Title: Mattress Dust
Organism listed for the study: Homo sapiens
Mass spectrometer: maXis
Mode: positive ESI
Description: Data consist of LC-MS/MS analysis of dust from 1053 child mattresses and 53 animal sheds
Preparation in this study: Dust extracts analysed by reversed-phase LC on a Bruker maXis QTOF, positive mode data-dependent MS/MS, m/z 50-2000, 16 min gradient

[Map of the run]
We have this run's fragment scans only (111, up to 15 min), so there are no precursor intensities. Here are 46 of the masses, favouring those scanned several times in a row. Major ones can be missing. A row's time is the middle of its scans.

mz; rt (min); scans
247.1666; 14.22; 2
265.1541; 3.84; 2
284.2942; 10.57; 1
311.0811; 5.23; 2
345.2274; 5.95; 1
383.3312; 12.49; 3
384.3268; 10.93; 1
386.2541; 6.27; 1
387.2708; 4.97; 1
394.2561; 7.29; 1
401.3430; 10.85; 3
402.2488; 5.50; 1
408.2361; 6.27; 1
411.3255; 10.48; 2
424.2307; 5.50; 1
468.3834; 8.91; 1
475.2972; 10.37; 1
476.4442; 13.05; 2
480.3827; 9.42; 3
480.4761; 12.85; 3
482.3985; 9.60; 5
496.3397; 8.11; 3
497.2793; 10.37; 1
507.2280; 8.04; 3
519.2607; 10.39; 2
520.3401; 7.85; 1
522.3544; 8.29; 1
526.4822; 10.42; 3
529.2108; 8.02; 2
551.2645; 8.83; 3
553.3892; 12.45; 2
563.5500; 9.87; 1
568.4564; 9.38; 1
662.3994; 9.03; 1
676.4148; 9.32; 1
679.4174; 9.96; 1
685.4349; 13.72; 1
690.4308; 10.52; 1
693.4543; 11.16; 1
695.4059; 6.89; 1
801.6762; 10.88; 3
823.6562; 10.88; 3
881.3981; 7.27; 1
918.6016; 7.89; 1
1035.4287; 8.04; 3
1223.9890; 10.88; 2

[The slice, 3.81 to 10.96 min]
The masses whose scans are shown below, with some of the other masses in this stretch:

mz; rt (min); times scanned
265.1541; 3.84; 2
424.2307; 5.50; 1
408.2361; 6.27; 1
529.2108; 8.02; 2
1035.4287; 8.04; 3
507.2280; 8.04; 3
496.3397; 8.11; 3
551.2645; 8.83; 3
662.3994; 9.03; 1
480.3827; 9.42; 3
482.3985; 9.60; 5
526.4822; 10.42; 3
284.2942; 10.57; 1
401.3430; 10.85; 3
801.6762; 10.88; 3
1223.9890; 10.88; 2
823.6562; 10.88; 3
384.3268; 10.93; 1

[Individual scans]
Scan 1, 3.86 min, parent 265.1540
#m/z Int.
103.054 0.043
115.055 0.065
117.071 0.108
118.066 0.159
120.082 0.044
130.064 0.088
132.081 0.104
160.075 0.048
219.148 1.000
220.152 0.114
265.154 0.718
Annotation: C14H21N2O3+; most likely C14H20N2O3 as [M+H]+. No structure assigned. (p = 0.87).
Peak formulas, by exact mass:
  103.054: C8H7+ (C6H14N2O3 lost)
  115.055: C9H7+ (C5H14N2O3 lost)
  117.071: C9H9+ (C5H12N2O3 lost)
  118.066: C8H8N+ (C6H13NO3 lost)
  132.081: C9H10N+ (C5H11NO3 lost)
  160.075: C10H10NO+ (C4H11NO2 lost)
  219.148: C13H19N2O+ (CH2O2 lost)
  265.154: C14H21N2O3+ precursor

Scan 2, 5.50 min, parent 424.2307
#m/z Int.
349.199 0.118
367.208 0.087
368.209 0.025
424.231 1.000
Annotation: C20H35NNaO7+; most likely C20H35NO7 as [M+Na]+. No structure assigned. Another ion of the same compound would help confirm this. (p = 0.85).
Peak formulas, by exact mass:
  349.199: C18H30NaO5+ (C2H5NO2 lost)
  424.231: C20H35NNaO7+ precursor

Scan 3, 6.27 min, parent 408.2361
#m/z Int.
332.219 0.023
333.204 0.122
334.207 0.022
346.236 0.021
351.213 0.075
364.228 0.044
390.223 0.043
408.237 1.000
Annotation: Ion formula C20H35NNaO6+; adduct and structure open. Another ion of the same compound would help confirm this.

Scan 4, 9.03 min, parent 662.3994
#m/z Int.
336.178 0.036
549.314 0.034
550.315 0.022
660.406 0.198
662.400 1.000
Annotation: Ion formula C33H57N3NaO9+; adduct and structure open.

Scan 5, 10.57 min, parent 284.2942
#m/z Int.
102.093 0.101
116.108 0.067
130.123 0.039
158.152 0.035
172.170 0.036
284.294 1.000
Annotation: C18H38NO+; most likely C18H37NO as [M+H]+. No structure assigned. (p = 0.91). Class: Fatty Acyls.
Possible structures for C18H37NO [M+H]+ (probability):
  N-tridecylpentanamide, CCCCCCCCCCCCCNC(=O)CCCC: 23%
  Dodecanamide, N-hexyl-, CCCCCCCCCCCC(=O)NCCCCCC: 7%
  N-ethylpalmitamide, CCCCCCCCCCCCCCCC(=O)NCC: 4%
  none of these: 66%
Peak formulas, by exact mass:
  116.108: C6H14NO+ (C12H24 lost)
  130.123: C7H16NO+ (C11H22 lost)
  172.170: C10H22NO+ (C8H16 lost)
  284.294: C18H38NO+ precursor

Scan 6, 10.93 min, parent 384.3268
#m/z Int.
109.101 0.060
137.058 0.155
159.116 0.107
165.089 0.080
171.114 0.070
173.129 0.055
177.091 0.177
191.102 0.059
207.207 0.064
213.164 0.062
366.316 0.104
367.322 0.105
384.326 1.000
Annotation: Ion formula probably C26H42NO+. A better scan would help confirm this.

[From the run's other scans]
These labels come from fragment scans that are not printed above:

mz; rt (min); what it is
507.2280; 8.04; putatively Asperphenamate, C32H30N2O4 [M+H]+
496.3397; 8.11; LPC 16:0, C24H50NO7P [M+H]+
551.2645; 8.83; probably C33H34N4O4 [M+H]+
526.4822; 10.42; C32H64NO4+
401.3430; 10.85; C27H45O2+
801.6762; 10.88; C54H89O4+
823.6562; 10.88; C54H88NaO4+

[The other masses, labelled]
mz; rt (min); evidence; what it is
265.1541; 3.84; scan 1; probably C14H20N2O3 [M+H]+
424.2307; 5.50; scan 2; probably C20H35NO7 [M+Na]+
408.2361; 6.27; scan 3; probably C20H35NNaO6+
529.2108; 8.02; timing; probably [M+Na]+ of the molecule that gives 507.2280 (putatively Asperphenamate)
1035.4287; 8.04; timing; probably [2M+Na]+ of the molecule that gives 507.2280 (putatively Asperphenamate)
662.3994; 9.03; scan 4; probably C33H57N3NaO9+
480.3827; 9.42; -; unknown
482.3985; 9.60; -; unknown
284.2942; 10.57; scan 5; probably C18H37NO [M+H]+
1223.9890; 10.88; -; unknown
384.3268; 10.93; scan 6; tentatively C26H42NO+

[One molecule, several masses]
- At 8.04 min, 3 masses probably come from one molecule, putatively Asperphenamate (C32H30N2O4): 507.2280 [M+H]+, 529.2108 [M+Na]+ and 1035.4287 [2M+Na]+.